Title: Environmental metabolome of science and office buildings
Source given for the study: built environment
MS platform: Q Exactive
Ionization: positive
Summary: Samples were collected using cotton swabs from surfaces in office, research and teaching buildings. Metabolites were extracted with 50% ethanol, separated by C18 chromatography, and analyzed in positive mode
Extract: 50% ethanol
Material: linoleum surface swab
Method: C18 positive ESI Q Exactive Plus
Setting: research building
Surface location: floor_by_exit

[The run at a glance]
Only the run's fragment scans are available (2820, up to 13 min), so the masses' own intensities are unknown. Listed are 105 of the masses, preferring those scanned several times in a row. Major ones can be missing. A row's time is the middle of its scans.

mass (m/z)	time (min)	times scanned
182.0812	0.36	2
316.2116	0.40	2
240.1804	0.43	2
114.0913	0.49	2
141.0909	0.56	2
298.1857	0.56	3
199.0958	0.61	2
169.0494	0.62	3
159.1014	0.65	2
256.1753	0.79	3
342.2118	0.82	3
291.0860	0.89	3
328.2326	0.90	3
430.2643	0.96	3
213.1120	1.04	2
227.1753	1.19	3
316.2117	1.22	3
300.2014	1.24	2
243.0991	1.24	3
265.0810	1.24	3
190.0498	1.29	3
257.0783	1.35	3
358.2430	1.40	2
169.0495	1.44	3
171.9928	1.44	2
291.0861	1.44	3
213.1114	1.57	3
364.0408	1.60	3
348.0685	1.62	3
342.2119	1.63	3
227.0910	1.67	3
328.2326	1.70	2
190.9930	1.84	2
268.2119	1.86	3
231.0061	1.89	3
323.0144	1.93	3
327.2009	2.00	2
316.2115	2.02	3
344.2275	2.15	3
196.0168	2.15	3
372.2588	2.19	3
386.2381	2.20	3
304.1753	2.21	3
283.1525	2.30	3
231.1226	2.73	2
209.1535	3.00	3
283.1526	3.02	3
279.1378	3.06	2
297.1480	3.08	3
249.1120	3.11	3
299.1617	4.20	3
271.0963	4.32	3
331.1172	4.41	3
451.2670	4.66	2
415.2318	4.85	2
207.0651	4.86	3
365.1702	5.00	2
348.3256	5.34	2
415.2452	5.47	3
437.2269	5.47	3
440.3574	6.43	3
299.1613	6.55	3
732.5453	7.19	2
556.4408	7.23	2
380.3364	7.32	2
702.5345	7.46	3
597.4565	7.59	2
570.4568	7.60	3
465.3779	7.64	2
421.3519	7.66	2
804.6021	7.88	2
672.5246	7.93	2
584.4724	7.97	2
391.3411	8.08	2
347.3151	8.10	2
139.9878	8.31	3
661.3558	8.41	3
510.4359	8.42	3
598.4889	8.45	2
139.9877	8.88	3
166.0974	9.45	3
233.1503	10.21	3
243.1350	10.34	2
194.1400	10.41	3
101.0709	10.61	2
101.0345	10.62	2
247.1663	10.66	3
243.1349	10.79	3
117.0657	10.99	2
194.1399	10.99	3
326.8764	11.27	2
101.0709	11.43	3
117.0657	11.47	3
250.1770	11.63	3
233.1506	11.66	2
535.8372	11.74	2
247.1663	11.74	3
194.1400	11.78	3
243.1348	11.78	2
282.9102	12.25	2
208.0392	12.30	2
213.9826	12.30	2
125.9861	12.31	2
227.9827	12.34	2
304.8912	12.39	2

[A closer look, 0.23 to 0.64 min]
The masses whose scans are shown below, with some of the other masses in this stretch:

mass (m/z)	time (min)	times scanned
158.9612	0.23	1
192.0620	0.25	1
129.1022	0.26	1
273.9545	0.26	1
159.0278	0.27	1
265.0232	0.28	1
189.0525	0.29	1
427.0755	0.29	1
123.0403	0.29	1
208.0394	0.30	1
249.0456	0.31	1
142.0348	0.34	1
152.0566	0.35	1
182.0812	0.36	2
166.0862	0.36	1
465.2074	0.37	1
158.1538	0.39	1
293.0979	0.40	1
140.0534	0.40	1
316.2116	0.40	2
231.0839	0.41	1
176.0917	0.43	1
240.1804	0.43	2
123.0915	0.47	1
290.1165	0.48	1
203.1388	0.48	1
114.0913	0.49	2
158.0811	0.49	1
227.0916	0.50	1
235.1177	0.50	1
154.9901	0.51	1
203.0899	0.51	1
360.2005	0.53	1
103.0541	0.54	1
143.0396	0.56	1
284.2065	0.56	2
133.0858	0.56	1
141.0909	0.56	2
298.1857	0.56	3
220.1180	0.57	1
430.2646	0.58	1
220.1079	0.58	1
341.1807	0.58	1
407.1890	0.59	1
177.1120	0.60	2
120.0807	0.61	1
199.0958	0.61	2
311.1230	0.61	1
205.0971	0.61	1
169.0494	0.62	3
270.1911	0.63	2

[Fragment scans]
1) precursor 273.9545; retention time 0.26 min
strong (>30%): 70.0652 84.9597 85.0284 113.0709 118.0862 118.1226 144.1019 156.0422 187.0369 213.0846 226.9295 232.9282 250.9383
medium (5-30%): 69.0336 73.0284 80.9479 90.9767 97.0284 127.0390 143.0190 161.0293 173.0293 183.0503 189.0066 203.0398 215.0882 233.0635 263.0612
Small ions: 73.0284 C3H5O2+, 70.0652 C4H8N+, 69.0336 C4H5O+. Possible markers: 70.0652 (proline immonium).

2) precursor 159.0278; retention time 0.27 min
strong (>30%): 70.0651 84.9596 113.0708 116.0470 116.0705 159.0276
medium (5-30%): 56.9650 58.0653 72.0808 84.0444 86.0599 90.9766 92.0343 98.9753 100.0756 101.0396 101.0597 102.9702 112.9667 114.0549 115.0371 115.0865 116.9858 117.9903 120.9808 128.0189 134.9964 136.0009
Mass differences fit CO2 to 115.0371.

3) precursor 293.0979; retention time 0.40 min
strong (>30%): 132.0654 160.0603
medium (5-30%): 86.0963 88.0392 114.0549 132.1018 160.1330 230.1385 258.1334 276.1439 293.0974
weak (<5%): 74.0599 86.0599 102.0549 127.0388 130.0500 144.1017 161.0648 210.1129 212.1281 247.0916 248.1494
[M+H]+ of C10H16N2O8, probably EDTA, O=C(O)CN(CCN(CC(=O)O)CC(=O)O)CC(=O)O. Estimated probability 0.86.
Candidates for C10H16N2O8 [M+H]+, with the chance of each:
- EDTA, O=C(O)CN(CCN(CC(=O)O)CC(=O)O)CC(=O)O: 0.86
- none of these: 0.14
Peaks:
- m/z 86.0599 C4H8NO+
- m/z 86.0963 C5H12N+
- m/z 88.0392 C3H6NO2+
- m/z 114.0549 C5H8NO2+
- m/z 132.0654 C5H10NO3+
- m/z 132.1018 C6H14NO2+
- m/z 160.0603 C6H10NO4+ from *CCN(CC(=O)O)CC(=O)O
- m/z 293.0974 C10H17N2O8+ (precursor)

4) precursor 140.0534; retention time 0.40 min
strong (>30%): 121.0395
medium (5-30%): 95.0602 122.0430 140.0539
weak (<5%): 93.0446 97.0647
Ion C6H7N2O2+, likely [M+H]+ of C6H6N2O2; structure open. What was isolated is the M+1 isotope of that ion. Estimated probability 0.91.

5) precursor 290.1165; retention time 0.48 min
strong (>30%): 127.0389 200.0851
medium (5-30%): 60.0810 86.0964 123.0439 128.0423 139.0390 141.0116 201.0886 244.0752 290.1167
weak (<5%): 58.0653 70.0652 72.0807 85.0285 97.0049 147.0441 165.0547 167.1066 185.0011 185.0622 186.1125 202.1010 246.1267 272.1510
Mass differences fit C2H6O to 244.0752. Formula candidates: C11H20N3O4S+ 0.57. The first would be C11H19N3O4S as [M+H]+. If C11H20N3O4S+: fragments: 244.0752 C9H14N3O3S+, 200.0851 C8H14N3OS+, 141.0116 C5H5N2OS+, 139.0390 C7H7O3+, 127.0389 C6H7O3+, 123.0439 C7H7O2+, 86.0964 C5H12N+, 60.0810 C3H10N+, 58.0653 C3H8N+.

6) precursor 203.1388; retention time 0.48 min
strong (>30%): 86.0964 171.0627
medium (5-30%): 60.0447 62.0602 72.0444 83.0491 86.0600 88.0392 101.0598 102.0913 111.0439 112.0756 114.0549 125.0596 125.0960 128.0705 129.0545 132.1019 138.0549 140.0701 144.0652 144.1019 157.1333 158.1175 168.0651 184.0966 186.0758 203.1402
Ion C9H19N2O3+, likely [M+H]+ of C9H18N2O3; structure open. Estimated probability 0.90.
Candidates for C9H18N2O3 [M+H]+, with the chance of each:
- H-Beta-Ala-Leu-OH, CC(C)CC(NC(=O)CCN)C(=O)O: 0.08
- Ala-Ile, CCC(C)C(NC(=O)C(C)N)C(=O)O: 0.04
- none of these: 0.88
Peaks:
- m/z 60.0447 C2H6NO+
- m/z 62.0602 C2H8NO+
- m/z 72.0444 C3H6NO+
- m/z 83.0491 C5H7O+
- m/z 86.0600 C4H8NO+
- m/z 86.0964 C5H12N+
- m/z 88.0392 C3H6NO2+
- m/z 101.0598 C5H9O2+
- m/z 102.0913 C5H12NO+
- m/z 111.0439 C6H7O2+
- m/z 112.0756 C6H10NO+
- m/z 114.0549 C5H8NO2+
- m/z 125.0596 C7H9O2+
- m/z 125.0960 C8H13O+
- m/z 128.0705 C6H10NO2+
- m/z 129.0545 C6H9O3+
- m/z 132.1019 C6H14NO2+
- m/z 140.0701 C7H10NO2+
- m/z 144.0652 C6H10NO3+
- m/z 144.1019 C7H14NO2+
- m/z 157.1333 C8H17N2O+
- m/z 158.1175 C8H16NO2+
- m/z 203.1402 C9H19N2O3+ (precursor)

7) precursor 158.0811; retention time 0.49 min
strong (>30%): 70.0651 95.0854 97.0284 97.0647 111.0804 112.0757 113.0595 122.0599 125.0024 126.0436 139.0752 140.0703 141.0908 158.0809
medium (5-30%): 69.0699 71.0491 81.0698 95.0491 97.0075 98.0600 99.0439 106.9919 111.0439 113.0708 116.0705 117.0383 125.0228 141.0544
Ion C7H12NO3+, likely [M+H]+ of C7H11NO3; structure open. Estimated probability 0.71.
Candidates for C7H11NO3 [M+H]+, with the chance of each:
- N-acetylproline, CC(=O)N1CCCC1C(=O)O: 0.06
- 2-acetamidopent-2-enoic acid, CCC=C(NC(C)=O)C(=O)O: 0.04
- none of these: 0.90
Peaks:
- m/z 69.0699 C5H9+
- m/z 70.0651 C4H8N+
- m/z 71.0491 C4H7O+
- m/z 81.0698 C6H9+
- m/z 95.0491 C6H7O+
- m/z 97.0284 C5H5O2+
- m/z 97.0647 C6H9O+
- m/z 98.0600 C5H8NO+
- m/z 99.0439 C5H7O2+
- m/z 111.0439 C6H7O2+
- m/z 112.0757 C6H10NO+
- m/z 113.0595 C6H9O2+
- m/z 116.0705 C5H10NO2+
- m/z 122.0599 C7H8NO+
- m/z 140.0703 C7H10NO2+
- m/z 141.0544 C7H9O3+
- m/z 158.0809 C7H12NO3+ (precursor)

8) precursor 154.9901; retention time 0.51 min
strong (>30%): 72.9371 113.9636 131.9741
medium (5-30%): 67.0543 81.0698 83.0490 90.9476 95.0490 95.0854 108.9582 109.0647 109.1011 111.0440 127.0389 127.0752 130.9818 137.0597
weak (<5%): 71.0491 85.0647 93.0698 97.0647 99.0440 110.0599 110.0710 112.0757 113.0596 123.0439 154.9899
Reads as iron adduct ion (FeC4H7N2O+). Estimated probability 0.89.

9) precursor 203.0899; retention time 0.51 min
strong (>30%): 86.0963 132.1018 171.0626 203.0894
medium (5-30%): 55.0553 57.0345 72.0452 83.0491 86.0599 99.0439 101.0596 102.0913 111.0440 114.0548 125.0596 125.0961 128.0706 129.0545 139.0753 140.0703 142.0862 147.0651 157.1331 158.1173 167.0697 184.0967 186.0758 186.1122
Mass differences fit CH4O to 171.0626. Small ions: 147.0651 C6H11O4+, 142.0862 C7H12NO2+, 140.0703 C7H10NO2+, 129.0545 C6H9O3+, 128.0706 C6H10NO2+, 125.0961 C8H13O+, 125.0596 C7H9O2+, 111.0440 C6H7O2+, 101.0596 C5H9O2+, 99.0439 C5H7O2+, 86.0599 C4H8NO+, 83.0491 C5H7O+.

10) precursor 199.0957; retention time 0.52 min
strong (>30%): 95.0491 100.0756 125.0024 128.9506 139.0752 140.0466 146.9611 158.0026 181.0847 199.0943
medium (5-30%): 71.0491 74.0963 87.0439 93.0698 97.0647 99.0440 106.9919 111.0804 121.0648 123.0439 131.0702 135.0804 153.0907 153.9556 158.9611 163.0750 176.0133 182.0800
Ion C10H15O4+, likely [M+H]+ of C10H14O4; structure open.

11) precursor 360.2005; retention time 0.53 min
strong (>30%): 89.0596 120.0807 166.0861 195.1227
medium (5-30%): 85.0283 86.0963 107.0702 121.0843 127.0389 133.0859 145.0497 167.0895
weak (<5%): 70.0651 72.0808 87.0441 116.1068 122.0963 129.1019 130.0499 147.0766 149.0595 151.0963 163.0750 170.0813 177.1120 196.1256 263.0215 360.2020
Small ions: 145.0497 C6H9O4+, 133.0859 C6H13O3+, 127.0389 C6H7O3+, 120.0807 C8H10N+, 107.0702 C4H11O3+, 89.0596 C4H9O2+, 86.0963 C5H12N+, 85.0283 C4H5O2+. Possible markers: 133.0859 (polyethylene glycol unit), 120.0807 (phenylalanine immonium), 89.0596 (polyethylene glycol unit). Formula candidates: C17H30NO7+ 0.48.

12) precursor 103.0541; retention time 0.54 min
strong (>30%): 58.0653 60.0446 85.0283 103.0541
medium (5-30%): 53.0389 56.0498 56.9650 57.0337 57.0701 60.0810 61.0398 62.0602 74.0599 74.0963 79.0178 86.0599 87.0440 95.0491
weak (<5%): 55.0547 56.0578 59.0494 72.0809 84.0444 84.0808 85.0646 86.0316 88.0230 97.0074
Tentative composition C8H7+. The call may need more than this one scan.

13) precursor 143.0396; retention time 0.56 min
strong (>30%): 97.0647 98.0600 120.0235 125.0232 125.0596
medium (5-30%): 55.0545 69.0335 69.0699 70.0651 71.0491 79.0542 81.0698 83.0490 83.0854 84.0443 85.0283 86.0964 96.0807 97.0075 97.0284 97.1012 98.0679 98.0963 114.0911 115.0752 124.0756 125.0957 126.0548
Small ions: 98.0600 C5H8NO+, 97.0647 C6H9O+, 84.0443 C4H6NO+, 83.0490 C5H7O+, 81.0698 C6H9+, 79.0542 C6H7+, 71.0491 C4H7O+, 70.0651 C4H8N+, 69.0699 C5H9+, 69.0335 C4H5O+. Possible markers: 84.0443 (glutamate or glutamine fragment).

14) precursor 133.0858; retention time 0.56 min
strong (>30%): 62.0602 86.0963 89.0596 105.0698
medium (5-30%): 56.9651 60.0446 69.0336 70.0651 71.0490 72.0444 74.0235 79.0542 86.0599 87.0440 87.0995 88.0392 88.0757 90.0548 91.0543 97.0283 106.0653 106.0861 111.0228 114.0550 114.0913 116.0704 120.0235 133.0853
Small ions: 90.0548 C3H8NO2+, 89.0596 C4H9O2+, 88.0757 C4H10NO+, 88.0392 C3H6NO2+, 87.0440 C4H7O2+, 86.0599 C4H8NO+, 74.0235 C2H4NO2+, 72.0444 C3H6NO+, 71.0490 C4H7O+, 70.0651 C4H8N+, 62.0602 C2H8NO+, 60.0446 C2H6NO+. Possible markers: 89.0596 (polyethylene glycol unit), 70.0651 (proline immonium).

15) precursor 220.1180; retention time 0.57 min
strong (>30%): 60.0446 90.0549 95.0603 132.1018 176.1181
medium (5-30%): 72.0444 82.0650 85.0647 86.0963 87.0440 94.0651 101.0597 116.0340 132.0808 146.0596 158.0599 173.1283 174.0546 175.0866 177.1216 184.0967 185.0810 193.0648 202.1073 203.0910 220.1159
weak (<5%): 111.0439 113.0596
The ion is C9H18NO5+. Estimated probability 0.90.
Peaks:
- m/z 60.0446 C2H6NO+
- m/z 72.0444 C3H6NO+
- m/z 82.0650 C5H8N+
- m/z 85.0647 C5H9O+
- m/z 86.0963 C5H12N+
- m/z 87.0440 C4H7O2+
- m/z 90.0549 C3H8NO2+
- m/z 94.0651 C6H8N+
- m/z 101.0597 C5H9O2+
- m/z 111.0439 C6H7O2+
- m/z 113.0596 C6H9O2+
- m/z 116.0340 C4H6NO3+
- m/z 132.1018 C6H14NO2+
- m/z 184.0967 C9H14NO3+
- m/z 185.0810 C9H13O4+
- m/z 202.1073 C9H16NO4+
- m/z 203.0910 C9H15O5+
- m/z 220.1159 C9H18NO5+ (precursor)

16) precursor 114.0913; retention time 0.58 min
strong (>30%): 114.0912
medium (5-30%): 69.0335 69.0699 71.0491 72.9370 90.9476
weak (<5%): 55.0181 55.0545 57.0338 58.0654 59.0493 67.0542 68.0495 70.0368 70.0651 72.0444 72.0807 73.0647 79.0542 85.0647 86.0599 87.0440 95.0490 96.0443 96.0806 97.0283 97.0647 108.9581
Ion C6H12NO+, likely [M+H]+ of C6H11NO; structure open. Estimated probability 0.78.
Candidates for C6H11NO [M+H]+, with the chance of each:
- Caprolactam, OC1=NCCCCC1: 0.26
- 3-iminohexan-2-one, CCCC(=N)C(C)=O: 0.05
- none of these: 0.69
Peaks:
- m/z 55.0181 C3H3O+
- m/z 55.0545 C4H7+
- m/z 57.0338 C3H5O+
- m/z 58.0654 C3H8N+
- m/z 59.0493 C3H7O+
- m/z 67.0542 C5H7+
- m/z 68.0495 C4H6N+
- m/z 69.0335 C4H5O+
- m/z 69.0699 C5H9+
- m/z 70.0651 C4H8N+
- m/z 71.0491 C4H7O+
- m/z 72.0444 C3H6NO+
- m/z 72.0807 C4H10N+
- m/z 73.0647 C4H9O+
- m/z 79.0542 C6H7+
- m/z 85.0647 C5H9O+
- m/z 86.0599 C4H8NO+
- m/z 96.0806 C6H10N+
- m/z 97.0647 C6H9O+
- m/z 114.0912 C6H12NO+ (precursor)

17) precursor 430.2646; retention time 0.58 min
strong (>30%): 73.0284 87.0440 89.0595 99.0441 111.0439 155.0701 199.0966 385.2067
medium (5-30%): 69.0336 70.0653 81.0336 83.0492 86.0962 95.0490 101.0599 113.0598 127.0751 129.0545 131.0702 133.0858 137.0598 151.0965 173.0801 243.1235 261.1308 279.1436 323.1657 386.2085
Mass differences fit C2H7N to 385.2067. Formula candidates: C18H40NO10+ 0.50. If C18H40NO10+: assigned ions: 385.2067 C16H33O10+, 199.0966 C10H15O4+, 173.0801 C8H13O4+, 155.0701 C8H11O3+, 151.0965 C6H15O4+, 137.0598 C8H9O2+, 133.0858 C6H13O3+, 131.0702 C6H11O3+, 129.0545 C6H9O3+, 127.0751 C7H11O2+, 113.0598 C6H9O2+, 111.0439 C6H7O2+, 101.0599 C5H9O2+, 99.0441 C5H7O2+, 95.0490 C6H7O+, 89.0595 C4H9O2+, 87.0440 C4H7O2+, 83.0492 C5H7O+, 81.0336 C5H5O+, 73.0284 C3H5O2+, 69.0336 C4H5O+.

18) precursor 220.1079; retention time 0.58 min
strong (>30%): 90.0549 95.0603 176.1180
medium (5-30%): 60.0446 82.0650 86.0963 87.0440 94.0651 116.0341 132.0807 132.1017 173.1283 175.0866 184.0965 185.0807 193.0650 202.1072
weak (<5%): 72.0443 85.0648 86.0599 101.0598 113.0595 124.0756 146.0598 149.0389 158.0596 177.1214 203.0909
Ion C11H14N3O2+, likely [M+H]+ of C11H13N3O2; structure open. Estimated probability 0.74.
Peaks:
- m/z 60.0446 C2H6NO+
- m/z 72.0443 C3H6NO+
- m/z 82.0650 C5H8N+
- m/z 85.0648 C5H9O+
- m/z 86.0599 C4H8NO+
- m/z 87.0440 C4H7O2+
- m/z 90.0549 C3H8NO2+
- m/z 94.0651 C6H8N+
- m/z 95.0603 C5H7N2+
- m/z 101.0598 C5H9O2+
- m/z 113.0595 C6H9O2+
- m/z 124.0756 C7H10NO+
- m/z 132.0807 C9H10N+
- m/z 146.0598 C9H8NO+
- m/z 158.0596 C10H8NO+
- m/z 175.0866 C10H11N2O+
- m/z 176.1180 C10H14N3+

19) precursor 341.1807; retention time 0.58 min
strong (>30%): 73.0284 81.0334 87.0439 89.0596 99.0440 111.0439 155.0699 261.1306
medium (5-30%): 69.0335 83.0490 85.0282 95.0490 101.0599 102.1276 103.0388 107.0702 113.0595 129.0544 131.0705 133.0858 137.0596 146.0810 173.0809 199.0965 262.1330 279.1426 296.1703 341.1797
Ion C14H29O9+, likely [M+H]+ of C14H28O9; structure open. Estimated probability 0.91.
Peaks:
- m/z 69.0335 C4H5O+
- m/z 73.0284 C3H5O2+
- m/z 81.0334 C5H5O+
- m/z 83.0490 C5H7O+
- m/z 85.0282 C4H5O2+
- m/z 87.0439 C4H7O2+
- m/z 89.0596 C4H9O2+
- m/z 95.0490 C6H7O+
- m/z 99.0440 C5H7O2+
- m/z 101.0599 C5H9O2+
- m/z 103.0388 C4H7O3+
- m/z 107.0702 C4H11O3+
- m/z 111.0439 C6H7O2+
- m/z 113.0595 C6H9O2+
- m/z 129.0544 C6H9O3+
- m/z 131.0705 C6H11O3+
- m/z 133.0858 C6H13O3+
- m/z 137.0596 C8H9O2+
- m/z 155.0699 C8H11O3+
- m/z 173.0809 C8H13O4+
- m/z 279.1426 C12H23O7+
- m/z 341.1797 C14H29O9+ (precursor)

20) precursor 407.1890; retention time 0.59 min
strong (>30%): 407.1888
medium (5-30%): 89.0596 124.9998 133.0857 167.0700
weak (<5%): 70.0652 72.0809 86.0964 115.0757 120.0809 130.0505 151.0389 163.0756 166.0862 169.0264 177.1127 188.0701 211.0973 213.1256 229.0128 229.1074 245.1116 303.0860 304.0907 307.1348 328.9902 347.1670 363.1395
Small ions: 133.0857 C6H13O3+, 120.0809 C8H10N+, 115.0757 C6H11O2+, 89.0596 C4H9O2+, 86.0964 C5H12N+, 72.0809 C4H10N+, 70.0652 C4H8N+. Possible markers: 133.0857 (polyethylene glycol unit), 89.0596 (polyethylene glycol unit), 70.0652 (proline immonium).

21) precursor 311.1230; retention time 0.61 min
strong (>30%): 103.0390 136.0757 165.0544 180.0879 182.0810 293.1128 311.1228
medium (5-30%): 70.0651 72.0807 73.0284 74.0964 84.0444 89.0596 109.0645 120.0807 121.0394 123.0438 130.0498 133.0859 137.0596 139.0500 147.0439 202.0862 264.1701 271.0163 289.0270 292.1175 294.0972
[M+H]+ of C14H18N2O6, probably Glutamyltyrosine, NC(CCC(=O)NC(Cc1ccc(O)cc1)C(=O)O)C(=O)O. Estimated probability 0.83. Class: Carboxylic acids and derivatives.
Candidates for C14H18N2O6 [M+H]+, with the chance of each:
- Glutamyltyrosine, NC(CCC(=O)NC(Cc1ccc(O)cc1)C(=O)O)C(=O)O: 0.83
- none of these: 0.17
Peaks:
- m/z 70.0651 C4H8N+
- m/z 72.0807 C4H10N+
- m/z 73.0284 C3H5O2+
- m/z 74.0964 C4H12N+
- m/z 84.0444 C4H6NO+
- m/z 89.0596 C4H9O2+
- m/z 103.0390 C4H7O3+
- m/z 109.0645 C7H9O+ from *Cc1ccc(O)cc1
- m/z 120.0807 C8H10N+ phenylalanine immonium
- m/z 121.0394 C6H5N2O+
- m/z 123.0438 C7H7O2+
- m/z 130.0498 C5H8NO3+ from *C(=O)CCC(N)C(=O)O
- m/z 133.0859 C6H13O3+
- m/z 136.0757 C8H10NO+ tyrosine immonium
- m/z 137.0596 C8H9O2+
- m/z 139.0500 C6H7N2O2+
- m/z 147.0439 C9H7O2+
- m/z 165.0544 C9H9O3+ from *C(Cc1ccc(O)cc1)C(=O)O
- m/z 182.0810 C9H12NO3+ from *NC(Cc1ccc(O)cc1)C(=O)O
- m/z 202.0862 C12H12NO2+
- m/z 293.1128 C14H17N2O5+
- m/z 294.0972 C14H16NO6+
- m/z 311.1228 C14H19N2O6+ (precursor)

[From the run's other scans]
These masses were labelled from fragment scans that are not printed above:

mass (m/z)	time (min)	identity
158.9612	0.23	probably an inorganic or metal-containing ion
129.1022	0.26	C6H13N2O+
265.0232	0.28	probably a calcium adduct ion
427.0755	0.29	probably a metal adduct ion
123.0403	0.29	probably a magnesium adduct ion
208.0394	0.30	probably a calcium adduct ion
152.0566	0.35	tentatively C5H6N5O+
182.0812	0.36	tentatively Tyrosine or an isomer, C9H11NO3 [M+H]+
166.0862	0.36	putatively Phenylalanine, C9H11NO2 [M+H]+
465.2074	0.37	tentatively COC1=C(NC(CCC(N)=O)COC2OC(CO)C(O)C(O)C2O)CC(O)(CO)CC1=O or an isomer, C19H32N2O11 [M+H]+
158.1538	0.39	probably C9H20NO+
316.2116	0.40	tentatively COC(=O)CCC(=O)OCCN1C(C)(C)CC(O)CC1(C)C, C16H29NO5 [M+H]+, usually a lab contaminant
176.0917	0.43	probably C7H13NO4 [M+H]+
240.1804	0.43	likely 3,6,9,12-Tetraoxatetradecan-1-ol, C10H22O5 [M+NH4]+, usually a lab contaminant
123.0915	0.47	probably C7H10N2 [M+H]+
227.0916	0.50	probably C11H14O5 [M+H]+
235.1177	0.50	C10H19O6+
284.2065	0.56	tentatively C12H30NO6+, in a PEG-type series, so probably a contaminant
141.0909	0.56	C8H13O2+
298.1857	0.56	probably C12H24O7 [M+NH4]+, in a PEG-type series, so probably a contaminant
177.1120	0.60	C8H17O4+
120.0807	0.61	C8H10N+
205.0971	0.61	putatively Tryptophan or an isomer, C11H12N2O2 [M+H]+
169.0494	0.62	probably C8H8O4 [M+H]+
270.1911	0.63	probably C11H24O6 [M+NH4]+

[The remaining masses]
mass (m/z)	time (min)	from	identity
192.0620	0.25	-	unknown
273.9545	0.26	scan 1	unknown
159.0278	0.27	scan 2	unknown
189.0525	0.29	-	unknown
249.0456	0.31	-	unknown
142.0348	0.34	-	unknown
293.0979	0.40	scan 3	likely EDTA, C10H16N2O8 [M+H]+, usually a lab contaminant
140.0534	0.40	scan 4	perhaps an isotope peak of C6H7N2O2+
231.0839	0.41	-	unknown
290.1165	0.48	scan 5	unknown
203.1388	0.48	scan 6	probably C9H18N2O3 [M+H]+
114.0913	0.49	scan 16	probably C6H11NO [M+H]+
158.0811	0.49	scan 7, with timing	probably [M+H-H2O]+ of the molecule that gives 176.0917 (C7H13NO4)
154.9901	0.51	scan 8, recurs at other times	probably an iron adduct ion (perhaps background, or a peak's tail)
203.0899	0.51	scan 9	unknown
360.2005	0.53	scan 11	unknown
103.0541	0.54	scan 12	tentatively C8H7+
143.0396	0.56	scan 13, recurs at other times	unknown (perhaps background, or a peak's tail)
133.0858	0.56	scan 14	unknown
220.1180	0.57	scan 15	C9H18NO5+
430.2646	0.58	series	probably a PEG-type polymer or detergent, in a series 44.026 Da apart in neutral mass
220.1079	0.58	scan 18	probably C11H13N3O2 [M+H]+
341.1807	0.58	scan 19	probably C14H28O9 [M+H]+
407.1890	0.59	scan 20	unknown
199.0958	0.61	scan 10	probably C10H14O4 [M+H]+
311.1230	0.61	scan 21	likely Glutamyltyrosine, C14H18N2O6 [M+H]+

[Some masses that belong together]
- At 0.43 min, 2 masses probably come from one molecule, C7H13NO4: 176.0917 [M+H]+ and 158.0811 [M+H-H2O]+.